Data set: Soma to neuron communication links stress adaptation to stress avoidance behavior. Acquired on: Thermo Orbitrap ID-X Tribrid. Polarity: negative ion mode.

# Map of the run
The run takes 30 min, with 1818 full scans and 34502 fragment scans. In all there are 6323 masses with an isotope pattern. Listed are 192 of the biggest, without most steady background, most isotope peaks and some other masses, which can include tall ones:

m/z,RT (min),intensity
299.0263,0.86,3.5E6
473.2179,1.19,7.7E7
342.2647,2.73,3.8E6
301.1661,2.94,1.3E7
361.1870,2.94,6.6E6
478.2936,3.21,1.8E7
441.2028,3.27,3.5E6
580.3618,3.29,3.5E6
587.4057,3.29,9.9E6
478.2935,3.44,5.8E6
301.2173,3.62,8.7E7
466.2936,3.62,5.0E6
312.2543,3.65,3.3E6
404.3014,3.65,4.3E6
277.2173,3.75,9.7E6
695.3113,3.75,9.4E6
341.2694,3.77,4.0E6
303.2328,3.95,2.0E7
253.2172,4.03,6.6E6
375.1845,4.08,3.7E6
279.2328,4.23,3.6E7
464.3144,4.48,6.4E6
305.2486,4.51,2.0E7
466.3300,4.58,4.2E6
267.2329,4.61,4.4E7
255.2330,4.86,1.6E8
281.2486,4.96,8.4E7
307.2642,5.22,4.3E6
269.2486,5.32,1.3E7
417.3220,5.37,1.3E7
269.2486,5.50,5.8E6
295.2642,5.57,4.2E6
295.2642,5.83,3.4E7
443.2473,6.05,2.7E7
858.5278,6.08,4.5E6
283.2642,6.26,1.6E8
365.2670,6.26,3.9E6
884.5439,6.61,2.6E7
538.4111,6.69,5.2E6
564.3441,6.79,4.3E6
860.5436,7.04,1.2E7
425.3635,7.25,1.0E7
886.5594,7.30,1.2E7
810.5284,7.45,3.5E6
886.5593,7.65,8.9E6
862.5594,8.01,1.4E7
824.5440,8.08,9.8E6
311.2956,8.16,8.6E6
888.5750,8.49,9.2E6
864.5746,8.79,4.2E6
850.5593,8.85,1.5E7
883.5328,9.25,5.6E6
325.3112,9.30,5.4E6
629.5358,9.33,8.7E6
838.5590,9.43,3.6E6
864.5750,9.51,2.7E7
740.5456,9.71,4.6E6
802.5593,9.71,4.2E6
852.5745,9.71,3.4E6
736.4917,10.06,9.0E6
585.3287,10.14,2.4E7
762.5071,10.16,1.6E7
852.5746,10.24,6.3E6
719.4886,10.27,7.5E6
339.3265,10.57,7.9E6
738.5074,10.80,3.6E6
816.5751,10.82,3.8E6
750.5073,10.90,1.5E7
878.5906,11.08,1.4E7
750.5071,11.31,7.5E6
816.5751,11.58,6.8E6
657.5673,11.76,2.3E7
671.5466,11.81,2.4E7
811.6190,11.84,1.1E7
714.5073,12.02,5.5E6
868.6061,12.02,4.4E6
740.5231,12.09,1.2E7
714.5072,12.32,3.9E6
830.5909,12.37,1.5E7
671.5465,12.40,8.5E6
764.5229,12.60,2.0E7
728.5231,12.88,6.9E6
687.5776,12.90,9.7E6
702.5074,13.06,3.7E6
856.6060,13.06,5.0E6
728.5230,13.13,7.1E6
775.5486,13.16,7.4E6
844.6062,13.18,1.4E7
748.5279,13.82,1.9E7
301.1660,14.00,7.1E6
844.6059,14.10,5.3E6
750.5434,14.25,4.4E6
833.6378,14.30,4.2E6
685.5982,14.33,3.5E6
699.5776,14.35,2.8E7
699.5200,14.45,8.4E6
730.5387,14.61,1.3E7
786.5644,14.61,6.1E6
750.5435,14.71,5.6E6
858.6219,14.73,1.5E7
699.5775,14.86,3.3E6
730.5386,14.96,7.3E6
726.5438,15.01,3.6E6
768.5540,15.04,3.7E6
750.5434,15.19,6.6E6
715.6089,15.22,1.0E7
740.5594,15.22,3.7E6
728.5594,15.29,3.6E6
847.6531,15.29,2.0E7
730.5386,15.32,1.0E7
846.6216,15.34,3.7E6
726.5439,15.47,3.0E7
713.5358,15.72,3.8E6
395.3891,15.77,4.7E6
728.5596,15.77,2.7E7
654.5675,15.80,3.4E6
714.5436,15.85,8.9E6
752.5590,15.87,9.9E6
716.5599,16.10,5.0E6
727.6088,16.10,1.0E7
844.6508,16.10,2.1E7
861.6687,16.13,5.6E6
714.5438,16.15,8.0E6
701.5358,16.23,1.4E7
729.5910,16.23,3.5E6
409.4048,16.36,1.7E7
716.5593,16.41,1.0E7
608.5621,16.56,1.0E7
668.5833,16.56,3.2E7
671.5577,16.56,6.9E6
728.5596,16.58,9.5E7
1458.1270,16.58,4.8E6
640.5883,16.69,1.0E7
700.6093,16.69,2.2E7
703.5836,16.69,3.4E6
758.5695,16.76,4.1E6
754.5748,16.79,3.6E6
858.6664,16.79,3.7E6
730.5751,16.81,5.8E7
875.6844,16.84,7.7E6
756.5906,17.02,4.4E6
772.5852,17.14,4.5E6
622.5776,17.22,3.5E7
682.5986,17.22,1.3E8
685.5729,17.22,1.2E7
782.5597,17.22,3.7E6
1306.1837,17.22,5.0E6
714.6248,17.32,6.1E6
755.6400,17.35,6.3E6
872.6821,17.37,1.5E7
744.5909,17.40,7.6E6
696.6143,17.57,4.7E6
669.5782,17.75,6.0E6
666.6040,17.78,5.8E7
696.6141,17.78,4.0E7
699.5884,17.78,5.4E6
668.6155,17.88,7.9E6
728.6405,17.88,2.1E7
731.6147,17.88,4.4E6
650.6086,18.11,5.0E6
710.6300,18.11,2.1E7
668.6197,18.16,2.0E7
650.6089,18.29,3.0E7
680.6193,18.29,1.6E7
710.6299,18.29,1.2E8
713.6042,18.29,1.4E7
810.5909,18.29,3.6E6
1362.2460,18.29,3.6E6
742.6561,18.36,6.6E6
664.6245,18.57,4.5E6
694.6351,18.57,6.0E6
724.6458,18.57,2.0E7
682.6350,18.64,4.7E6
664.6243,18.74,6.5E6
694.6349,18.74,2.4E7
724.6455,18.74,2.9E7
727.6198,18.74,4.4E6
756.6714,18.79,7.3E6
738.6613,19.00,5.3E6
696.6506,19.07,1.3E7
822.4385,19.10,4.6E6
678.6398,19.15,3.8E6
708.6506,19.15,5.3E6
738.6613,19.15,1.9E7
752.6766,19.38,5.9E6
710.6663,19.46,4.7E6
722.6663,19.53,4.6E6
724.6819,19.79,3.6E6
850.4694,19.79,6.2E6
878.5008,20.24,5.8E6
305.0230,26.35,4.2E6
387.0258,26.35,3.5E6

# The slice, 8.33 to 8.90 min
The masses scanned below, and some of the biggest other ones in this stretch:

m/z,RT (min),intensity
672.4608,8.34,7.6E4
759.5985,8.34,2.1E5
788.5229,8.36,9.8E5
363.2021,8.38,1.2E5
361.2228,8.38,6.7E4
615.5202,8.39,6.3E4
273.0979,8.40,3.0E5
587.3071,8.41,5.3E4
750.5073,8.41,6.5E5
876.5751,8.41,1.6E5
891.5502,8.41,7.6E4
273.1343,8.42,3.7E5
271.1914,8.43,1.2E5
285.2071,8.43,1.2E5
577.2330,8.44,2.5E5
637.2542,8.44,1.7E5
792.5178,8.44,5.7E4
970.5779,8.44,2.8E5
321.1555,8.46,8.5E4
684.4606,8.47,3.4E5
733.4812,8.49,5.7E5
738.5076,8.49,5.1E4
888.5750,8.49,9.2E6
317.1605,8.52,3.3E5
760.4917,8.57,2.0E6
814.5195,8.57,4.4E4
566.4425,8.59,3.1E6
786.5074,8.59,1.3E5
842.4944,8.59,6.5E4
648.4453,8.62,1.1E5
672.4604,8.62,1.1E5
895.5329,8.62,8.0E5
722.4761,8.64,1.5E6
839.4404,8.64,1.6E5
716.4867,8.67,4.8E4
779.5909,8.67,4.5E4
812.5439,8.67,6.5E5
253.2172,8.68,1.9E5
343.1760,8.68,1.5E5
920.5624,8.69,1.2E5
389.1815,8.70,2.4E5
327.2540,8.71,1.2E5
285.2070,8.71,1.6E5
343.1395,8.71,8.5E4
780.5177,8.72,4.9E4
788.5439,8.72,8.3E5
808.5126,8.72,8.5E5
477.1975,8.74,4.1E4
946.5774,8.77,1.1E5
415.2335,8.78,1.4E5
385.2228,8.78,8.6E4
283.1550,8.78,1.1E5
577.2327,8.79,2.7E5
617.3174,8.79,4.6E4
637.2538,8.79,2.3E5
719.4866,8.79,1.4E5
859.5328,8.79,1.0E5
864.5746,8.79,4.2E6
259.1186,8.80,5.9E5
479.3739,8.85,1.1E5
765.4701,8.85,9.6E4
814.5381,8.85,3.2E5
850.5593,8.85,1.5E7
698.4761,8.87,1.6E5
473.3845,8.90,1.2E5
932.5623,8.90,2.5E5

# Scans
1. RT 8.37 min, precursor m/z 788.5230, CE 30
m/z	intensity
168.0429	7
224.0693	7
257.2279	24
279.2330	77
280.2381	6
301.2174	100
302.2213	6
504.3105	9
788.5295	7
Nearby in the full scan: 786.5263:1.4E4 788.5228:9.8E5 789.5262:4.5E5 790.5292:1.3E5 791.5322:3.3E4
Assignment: Ion C45H75NO8P-, likely [M-H]- of C45H76NO8P; structure open.
Chance of each structure for C45H76NO8P [M-H]-: 0.43 CCC=CCC=CCC=CCC=CCC=CCCCC(=O)OC(COC(=O)CCCCCCCC=CCC=CCCCCC)COP(=O)(O)OCCN(C)C; 0.27 CCC=CCC=CCC=CCC=CCC=CCCCC(=O)OCC(COP(=O)(O)OCCN(C)C)OC(=O)CCCCCCCC=CCC=CCCCCC; 0.30 not listed
Assigned peaks: m/z 168.0429 C4H11NO4P-; m/z 224.0693 C7H15NO5P-; m/z 257.2279 C19H29-; m/z 279.2330 C18H31O2-; m/z 301.2174 C20H29O2-; m/z 504.3105 C25H47NO7P-; m/z 788.5295 C45H75NO8P- precursor

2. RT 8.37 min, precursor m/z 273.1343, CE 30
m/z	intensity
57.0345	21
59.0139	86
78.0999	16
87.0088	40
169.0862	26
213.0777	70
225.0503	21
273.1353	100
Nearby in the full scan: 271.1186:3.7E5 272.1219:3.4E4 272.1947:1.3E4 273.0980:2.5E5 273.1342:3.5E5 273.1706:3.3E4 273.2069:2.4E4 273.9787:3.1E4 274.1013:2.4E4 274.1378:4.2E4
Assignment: Composition C13H21O6-; not identified further.
Assigned peaks: m/z 57.0345 C3H5O-; m/z 59.0139 C2H3O2-; m/z 87.0088 C3H3O3-; m/z 169.0862 C9H13O3-; m/z 213.0777 C10H13O5- loss of C3H8O; m/z 273.1353 C13H21O6- precursor

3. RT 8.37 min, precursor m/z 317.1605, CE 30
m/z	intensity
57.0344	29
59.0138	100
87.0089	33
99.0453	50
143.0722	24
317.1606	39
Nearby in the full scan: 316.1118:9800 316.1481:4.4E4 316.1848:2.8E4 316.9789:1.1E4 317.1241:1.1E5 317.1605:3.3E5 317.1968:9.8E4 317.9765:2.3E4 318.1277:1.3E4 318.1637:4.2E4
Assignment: Composition C15H25O7-; not identified further.
Assigned peaks: m/z 57.0344 C3H5O-; m/z 59.0138 C2H3O2-; m/z 87.0089 C3H3O3-; m/z 99.0453 C5H7O2-; m/z 143.0722 C7H11O3-; m/z 317.1606 C15H25O7- precursor

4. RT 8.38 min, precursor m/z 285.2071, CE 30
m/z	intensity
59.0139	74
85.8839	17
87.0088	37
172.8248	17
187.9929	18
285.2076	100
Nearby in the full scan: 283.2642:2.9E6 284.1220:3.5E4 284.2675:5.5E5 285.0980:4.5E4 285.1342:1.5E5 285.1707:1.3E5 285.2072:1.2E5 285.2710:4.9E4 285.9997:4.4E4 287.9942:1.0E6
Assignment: Composition C16H29O4-; not identified further.
Assigned peaks: m/z 59.0139 C2H3O2-; m/z 87.0088 C3H3O3-; m/z 285.2076 C16H29O4- precursor

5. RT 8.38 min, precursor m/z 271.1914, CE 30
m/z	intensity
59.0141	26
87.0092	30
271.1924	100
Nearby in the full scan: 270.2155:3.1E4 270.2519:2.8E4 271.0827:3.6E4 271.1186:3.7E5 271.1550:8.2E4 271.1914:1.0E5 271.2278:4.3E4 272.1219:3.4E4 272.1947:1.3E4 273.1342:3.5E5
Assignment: Composition C15H27O4-; not identified further.
Assigned peaks: m/z 59.0141 C2H3O2-; m/z 87.0092 C3H3O3-; m/z 271.1924 C15H27O4- precursor

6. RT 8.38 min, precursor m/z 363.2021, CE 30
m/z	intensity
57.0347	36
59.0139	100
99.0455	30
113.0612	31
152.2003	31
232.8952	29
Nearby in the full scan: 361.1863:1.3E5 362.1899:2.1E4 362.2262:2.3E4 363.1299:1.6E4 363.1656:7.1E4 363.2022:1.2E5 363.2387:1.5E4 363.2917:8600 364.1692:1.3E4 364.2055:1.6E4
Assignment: Composition C17H31O8-; not identified further.
Assigned peaks: m/z 57.0347 C3H5O-; m/z 59.0139 C2H3O2-; m/z 99.0455 C5H7O2-; m/z 113.0612 C6H9O2-

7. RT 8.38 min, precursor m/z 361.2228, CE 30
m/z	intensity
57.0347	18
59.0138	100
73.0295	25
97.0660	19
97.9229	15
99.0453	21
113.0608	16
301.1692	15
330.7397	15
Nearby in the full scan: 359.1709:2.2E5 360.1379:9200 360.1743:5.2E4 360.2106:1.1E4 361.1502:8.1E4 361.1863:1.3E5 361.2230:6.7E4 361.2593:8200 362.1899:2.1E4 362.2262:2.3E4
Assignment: Composition C18H33O7-; not identified further.
Assigned peaks: m/z 57.0347 C3H5O-; m/z 59.0138 C2H3O2-; m/z 73.0295 C3H5O2-; m/z 97.0660 C6H9O-; m/z 99.0453 C5H7O2-; m/z 113.0608 C6H9O2-

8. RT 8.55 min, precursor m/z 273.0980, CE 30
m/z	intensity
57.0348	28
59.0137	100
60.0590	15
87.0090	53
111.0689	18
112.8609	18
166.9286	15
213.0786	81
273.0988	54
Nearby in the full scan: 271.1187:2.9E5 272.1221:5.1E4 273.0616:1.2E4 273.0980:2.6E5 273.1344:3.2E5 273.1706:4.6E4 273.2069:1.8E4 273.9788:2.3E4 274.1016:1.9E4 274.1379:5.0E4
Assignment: Composition C12H17O7-; not identified further. A better scan would help confirm this. The spectrum may be mixed.
Assigned peaks: m/z 57.0348 C3H5O-; m/z 59.0137 C2H3O2-; m/z 87.0090 C3H3O3-; m/z 273.0988 C12H17O7- precursor

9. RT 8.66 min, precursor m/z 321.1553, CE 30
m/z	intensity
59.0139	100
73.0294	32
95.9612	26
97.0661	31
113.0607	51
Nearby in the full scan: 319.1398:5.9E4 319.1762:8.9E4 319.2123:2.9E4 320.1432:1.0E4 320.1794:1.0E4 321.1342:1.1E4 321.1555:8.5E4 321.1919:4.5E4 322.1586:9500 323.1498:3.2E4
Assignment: Composition C14H25O8-; not identified further.
Assigned peaks: m/z 59.0139 C2H3O2-; m/z 73.0294 C3H5O2-; m/z 97.0661 C6H9O-; m/z 113.0607 C6H9O2-

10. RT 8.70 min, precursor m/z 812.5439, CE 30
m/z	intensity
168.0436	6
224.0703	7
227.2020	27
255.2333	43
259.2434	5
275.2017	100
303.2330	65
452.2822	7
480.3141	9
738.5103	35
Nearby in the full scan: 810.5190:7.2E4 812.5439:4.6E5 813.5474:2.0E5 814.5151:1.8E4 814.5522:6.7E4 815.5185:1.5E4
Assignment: Lipid: PC 34:4 (C42H76NO8P, [M+CH3COO]-). Only the total of carbons and double bonds is known.
Assigned peaks: m/z 168.0436 C4H11NO4P-; m/z 224.0703 C7H15NO5P-; m/z 227.2020 C14H27O2-; m/z 255.2333 C16H31O2-; m/z 259.2434 C19H31-; m/z 275.2017 C18H27O2-; m/z 303.2330 C20H31O2-

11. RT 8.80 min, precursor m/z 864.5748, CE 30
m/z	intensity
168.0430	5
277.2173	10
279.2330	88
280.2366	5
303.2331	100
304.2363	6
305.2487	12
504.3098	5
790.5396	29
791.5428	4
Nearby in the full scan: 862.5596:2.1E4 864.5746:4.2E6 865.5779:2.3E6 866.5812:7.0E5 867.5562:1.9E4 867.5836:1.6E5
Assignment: Lipid: PC 18:2_20:4 (C46H80NO8P, [M+CH3COO]-).
Assigned peaks: m/z 168.0430 C4H11NO4P-; m/z 277.2173 C18H29O2-; m/z 279.2330 C18H31O2-; m/z 303.2331 C20H31O2-; m/z 305.2487 C20H33O2-; m/z 504.3098 C25H47NO7P-; m/z 790.5396 C45H77NO8P- loss of C3H6O2

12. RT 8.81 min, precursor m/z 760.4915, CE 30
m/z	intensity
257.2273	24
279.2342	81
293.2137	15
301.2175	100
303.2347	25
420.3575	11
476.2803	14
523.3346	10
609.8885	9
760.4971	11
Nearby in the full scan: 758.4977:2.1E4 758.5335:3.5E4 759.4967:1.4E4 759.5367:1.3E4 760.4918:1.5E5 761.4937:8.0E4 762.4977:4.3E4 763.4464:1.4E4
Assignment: Ion C43H71NO8P-, likely [M-H]- of C43H72NO8P; structure open.
Assigned peaks: m/z 257.2273 C19H29-; m/z 301.2175 C20H29O2-; m/z 523.3346 C33H48O3P-; m/z 760.4971 C43H71NO8P- precursor

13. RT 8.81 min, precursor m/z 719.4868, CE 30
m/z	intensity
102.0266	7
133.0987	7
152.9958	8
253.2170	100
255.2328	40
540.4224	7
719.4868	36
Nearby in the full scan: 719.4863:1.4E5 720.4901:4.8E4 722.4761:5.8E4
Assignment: Level 3: PG 16:0_16:1 | C38H73O10P | [M-H]-. Double-bond positions are not determined.
Assigned peaks: m/z 152.9958 C3H6O5P-; m/z 253.2170 C16H29O2-; m/z 255.2328 C16H31O2-; m/z 719.4868 C38H72O10P- precursor

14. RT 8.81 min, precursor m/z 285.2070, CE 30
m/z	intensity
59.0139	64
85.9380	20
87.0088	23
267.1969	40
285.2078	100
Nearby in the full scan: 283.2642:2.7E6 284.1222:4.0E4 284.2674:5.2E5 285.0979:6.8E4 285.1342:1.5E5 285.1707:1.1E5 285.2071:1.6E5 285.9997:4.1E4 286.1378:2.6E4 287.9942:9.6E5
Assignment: Composition C16H29O4-; not identified further.
Assigned peaks: m/z 59.0139 C2H3O2-; m/z 87.0088 C3H3O3-; m/z 267.1969 C16H27O3- loss of H2O; m/z 285.2078 C16H29O4- precursor

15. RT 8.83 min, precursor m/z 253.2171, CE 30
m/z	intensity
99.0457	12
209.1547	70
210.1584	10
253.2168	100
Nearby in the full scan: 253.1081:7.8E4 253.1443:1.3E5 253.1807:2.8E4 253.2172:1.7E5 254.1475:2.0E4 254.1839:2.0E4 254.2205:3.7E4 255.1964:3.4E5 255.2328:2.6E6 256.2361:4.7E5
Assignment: Composition C16H29O2-; not identified further. May be an in-source fragment.
Assigned peaks: m/z 99.0457 C5H7O2-; m/z 209.1547 C13H21O2- loss of C3H8; m/z 253.2168 C16H29O2- precursor

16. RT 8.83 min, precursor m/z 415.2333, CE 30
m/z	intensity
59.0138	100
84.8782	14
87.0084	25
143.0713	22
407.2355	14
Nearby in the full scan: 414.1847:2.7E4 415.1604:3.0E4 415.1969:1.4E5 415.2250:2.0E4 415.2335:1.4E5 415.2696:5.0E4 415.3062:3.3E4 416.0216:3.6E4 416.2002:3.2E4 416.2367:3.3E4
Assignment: Composition C21H35O8-; not identified further.
Assigned peaks: m/z 59.0138 C2H3O2-; m/z 87.0084 C3H3O3-; m/z 143.0713 C7H11O3-

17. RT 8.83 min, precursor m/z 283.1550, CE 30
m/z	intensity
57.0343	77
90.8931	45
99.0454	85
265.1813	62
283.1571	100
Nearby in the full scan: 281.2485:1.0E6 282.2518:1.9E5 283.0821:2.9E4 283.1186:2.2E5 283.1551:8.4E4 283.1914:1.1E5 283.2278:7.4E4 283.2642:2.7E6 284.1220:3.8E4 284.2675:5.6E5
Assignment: Composition C15H23O5-; not identified further.
Assigned peaks: m/z 57.0343 C3H5O-; m/z 99.0454 C5H7O2-; m/z 283.1571 C15H23O5- precursor

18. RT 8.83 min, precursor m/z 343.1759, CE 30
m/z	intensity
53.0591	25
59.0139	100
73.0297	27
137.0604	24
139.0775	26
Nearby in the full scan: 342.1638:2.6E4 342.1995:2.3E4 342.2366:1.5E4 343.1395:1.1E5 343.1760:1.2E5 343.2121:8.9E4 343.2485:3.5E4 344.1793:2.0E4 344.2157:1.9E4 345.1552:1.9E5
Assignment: Composition C17H27O7-; not identified further.
Assigned peaks: m/z 59.0139 C2H3O2-; m/z 73.0297 C3H5O2-; m/z 137.0604 C8H9O2-

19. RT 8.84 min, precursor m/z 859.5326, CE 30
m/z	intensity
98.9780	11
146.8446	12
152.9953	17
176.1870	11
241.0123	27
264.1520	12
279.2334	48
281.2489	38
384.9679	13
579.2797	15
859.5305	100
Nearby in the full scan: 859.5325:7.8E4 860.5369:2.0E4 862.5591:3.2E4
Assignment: Lipid: PI 18:1_18:2 (C45H81O13P, [M-H]-).
Assigned peaks: m/z 152.9953 C3H6O5P-; m/z 241.0123 C6H10O8P-; m/z 264.1520 C19H20O-•; m/z 279.2334 C18H31O2-; m/z 281.2489 C18H33O2-; m/z 859.5305 C45H80O13P- precursor

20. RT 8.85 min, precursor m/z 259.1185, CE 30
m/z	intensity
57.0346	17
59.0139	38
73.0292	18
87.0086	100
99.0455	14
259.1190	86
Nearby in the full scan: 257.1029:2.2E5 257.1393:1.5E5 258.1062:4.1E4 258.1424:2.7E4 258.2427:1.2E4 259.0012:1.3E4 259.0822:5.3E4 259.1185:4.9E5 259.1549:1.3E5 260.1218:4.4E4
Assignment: Composition C12H19O6-; not identified further.
Assigned peaks: m/z 57.0346 C3H5O-; m/z 59.0139 C2H3O2-; m/z 73.0292 C3H5O2-; m/z 87.0086 C3H3O3-; m/z 99.0455 C5H7O2-; m/z 259.1190 C12H19O6- precursor

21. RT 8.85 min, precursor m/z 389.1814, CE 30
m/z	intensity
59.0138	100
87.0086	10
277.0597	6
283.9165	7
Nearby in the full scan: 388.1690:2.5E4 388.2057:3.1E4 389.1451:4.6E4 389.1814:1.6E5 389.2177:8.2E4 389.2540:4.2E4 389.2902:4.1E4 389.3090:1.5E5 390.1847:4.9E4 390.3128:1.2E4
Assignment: Composition C18H29O9-; not identified further.
Assigned peaks: m/z 59.0138 C2H3O2-; m/z 87.0086 C3H3O3-

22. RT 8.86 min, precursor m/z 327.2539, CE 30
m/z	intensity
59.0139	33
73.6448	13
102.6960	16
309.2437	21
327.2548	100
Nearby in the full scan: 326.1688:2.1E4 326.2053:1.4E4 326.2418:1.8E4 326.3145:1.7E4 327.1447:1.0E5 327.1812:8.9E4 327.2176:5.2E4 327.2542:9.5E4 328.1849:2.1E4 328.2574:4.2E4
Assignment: Composition C19H35O4-; not identified further. The spectrum may be mixed.
Assigned peaks: m/z 59.0139 C2H3O2-; m/z 309.2437 C19H33O3- loss of H2O; m/z 327.2548 C19H35O4- precursor

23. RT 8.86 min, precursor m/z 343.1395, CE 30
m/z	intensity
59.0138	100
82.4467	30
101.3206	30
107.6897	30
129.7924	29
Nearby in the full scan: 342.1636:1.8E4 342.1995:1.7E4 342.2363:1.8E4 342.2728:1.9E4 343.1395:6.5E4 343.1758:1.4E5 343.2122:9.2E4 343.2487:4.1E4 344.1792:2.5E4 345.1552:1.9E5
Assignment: Tentative composition C16H23O8-. A better scan would help confirm this. Much of the strong signal is not assigned to this ion. The spectrum may be mixed.

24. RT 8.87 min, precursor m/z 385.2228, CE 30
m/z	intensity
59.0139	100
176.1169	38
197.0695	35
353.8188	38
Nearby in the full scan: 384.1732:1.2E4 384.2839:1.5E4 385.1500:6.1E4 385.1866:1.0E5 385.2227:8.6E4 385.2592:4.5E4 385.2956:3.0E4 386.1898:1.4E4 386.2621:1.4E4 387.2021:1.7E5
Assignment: Tentative composition C20H33O7-. The spectrum may be mixed.

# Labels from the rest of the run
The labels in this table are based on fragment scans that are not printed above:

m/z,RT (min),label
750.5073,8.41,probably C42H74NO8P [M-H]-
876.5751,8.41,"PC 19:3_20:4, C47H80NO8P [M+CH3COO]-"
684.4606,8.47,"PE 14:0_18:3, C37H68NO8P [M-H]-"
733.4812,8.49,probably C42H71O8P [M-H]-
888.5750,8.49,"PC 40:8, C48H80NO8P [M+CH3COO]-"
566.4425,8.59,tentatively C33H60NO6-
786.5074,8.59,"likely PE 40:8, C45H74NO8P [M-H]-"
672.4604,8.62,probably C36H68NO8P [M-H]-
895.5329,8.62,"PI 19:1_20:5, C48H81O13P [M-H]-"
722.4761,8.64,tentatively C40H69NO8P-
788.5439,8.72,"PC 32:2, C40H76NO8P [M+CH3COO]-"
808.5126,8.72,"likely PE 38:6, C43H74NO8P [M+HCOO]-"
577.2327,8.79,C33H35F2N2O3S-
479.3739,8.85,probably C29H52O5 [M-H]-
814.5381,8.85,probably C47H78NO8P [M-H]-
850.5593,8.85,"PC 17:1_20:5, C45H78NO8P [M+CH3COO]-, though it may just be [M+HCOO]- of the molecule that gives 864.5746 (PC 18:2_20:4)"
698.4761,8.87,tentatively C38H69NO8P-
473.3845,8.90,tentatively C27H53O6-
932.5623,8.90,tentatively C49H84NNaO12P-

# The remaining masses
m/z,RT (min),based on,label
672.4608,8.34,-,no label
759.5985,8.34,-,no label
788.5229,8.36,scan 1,probably C45H76NO8P [M-H]-
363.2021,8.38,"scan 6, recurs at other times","C17H31O8- (perhaps background, or a peak's tail)"
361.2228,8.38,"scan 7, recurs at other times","C18H33O7- (perhaps background, or a peak's tail)"
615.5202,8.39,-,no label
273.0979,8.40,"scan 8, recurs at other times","probably C12H17O7- (the spectrum may be mixed) (perhaps background, or a peak's tail)"
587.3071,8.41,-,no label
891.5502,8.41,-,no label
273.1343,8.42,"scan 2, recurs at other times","C13H21O6- (perhaps background, or a peak's tail)"
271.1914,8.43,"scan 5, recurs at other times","C15H27O4- (perhaps background, or a peak's tail)"
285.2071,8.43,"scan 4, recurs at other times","C16H29O4- (perhaps background, or a peak's tail)"
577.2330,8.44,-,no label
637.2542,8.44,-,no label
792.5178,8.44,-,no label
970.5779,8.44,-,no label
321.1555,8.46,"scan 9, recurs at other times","C14H25O8- (perhaps background, or a peak's tail)"
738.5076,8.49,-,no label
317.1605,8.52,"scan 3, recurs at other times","C15H25O7- (perhaps background, or a peak's tail)"
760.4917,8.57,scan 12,probably C43H72NO8P [M-H]-
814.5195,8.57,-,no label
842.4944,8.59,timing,probably [M-H+CH3COONa]- of the molecule that gives 760.4917 (C43H72NO8P)
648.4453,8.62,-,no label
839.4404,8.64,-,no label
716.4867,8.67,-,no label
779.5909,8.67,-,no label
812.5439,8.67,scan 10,"PC 34:4, C42H76NO8P [M+CH3COO]-"
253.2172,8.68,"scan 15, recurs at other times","C16H29O2- (perhaps background, or a peak's tail)"
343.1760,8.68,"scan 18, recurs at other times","C17H27O7- (perhaps background, or a peak's tail)"
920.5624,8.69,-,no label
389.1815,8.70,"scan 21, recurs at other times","C18H29O9- (perhaps background, or a peak's tail)"
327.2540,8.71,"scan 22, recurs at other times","C19H35O4- (the spectrum may be mixed) (perhaps background, or a peak's tail)"
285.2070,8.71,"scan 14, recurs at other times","C16H29O4- (perhaps background, or a peak's tail)"
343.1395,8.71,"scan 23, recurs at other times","tentatively C16H23O8- (the spectrum may be mixed) (perhaps background, or a peak's tail)"
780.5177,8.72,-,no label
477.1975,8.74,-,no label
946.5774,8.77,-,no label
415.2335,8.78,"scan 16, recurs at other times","C21H35O8- (perhaps background, or a peak's tail)"
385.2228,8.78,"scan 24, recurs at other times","tentatively C20H33O7- (the spectrum may be mixed) (perhaps background, or a peak's tail)"
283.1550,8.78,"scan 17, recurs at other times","C15H23O5- (perhaps background, or a peak's tail)"
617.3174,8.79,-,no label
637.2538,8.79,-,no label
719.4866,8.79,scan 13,"PG 16:0_16:1 or its isomer BMP, C38H73O10P [M-H]-"
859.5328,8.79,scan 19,"PI 18:1_18:2, C45H81O13P [M-H]-"
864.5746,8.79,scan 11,"PC 18:2_20:4, C46H80NO8P [M+CH3COO]-"
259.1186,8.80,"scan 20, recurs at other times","C12H19O6- (perhaps background, or a peak's tail)"
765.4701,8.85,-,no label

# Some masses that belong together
- At 8.57 min, 2 masses probably come from one molecule, C43H72NO8P: 760.4917 [M-H]- and 842.4944 [M-H+CH3COONa]-.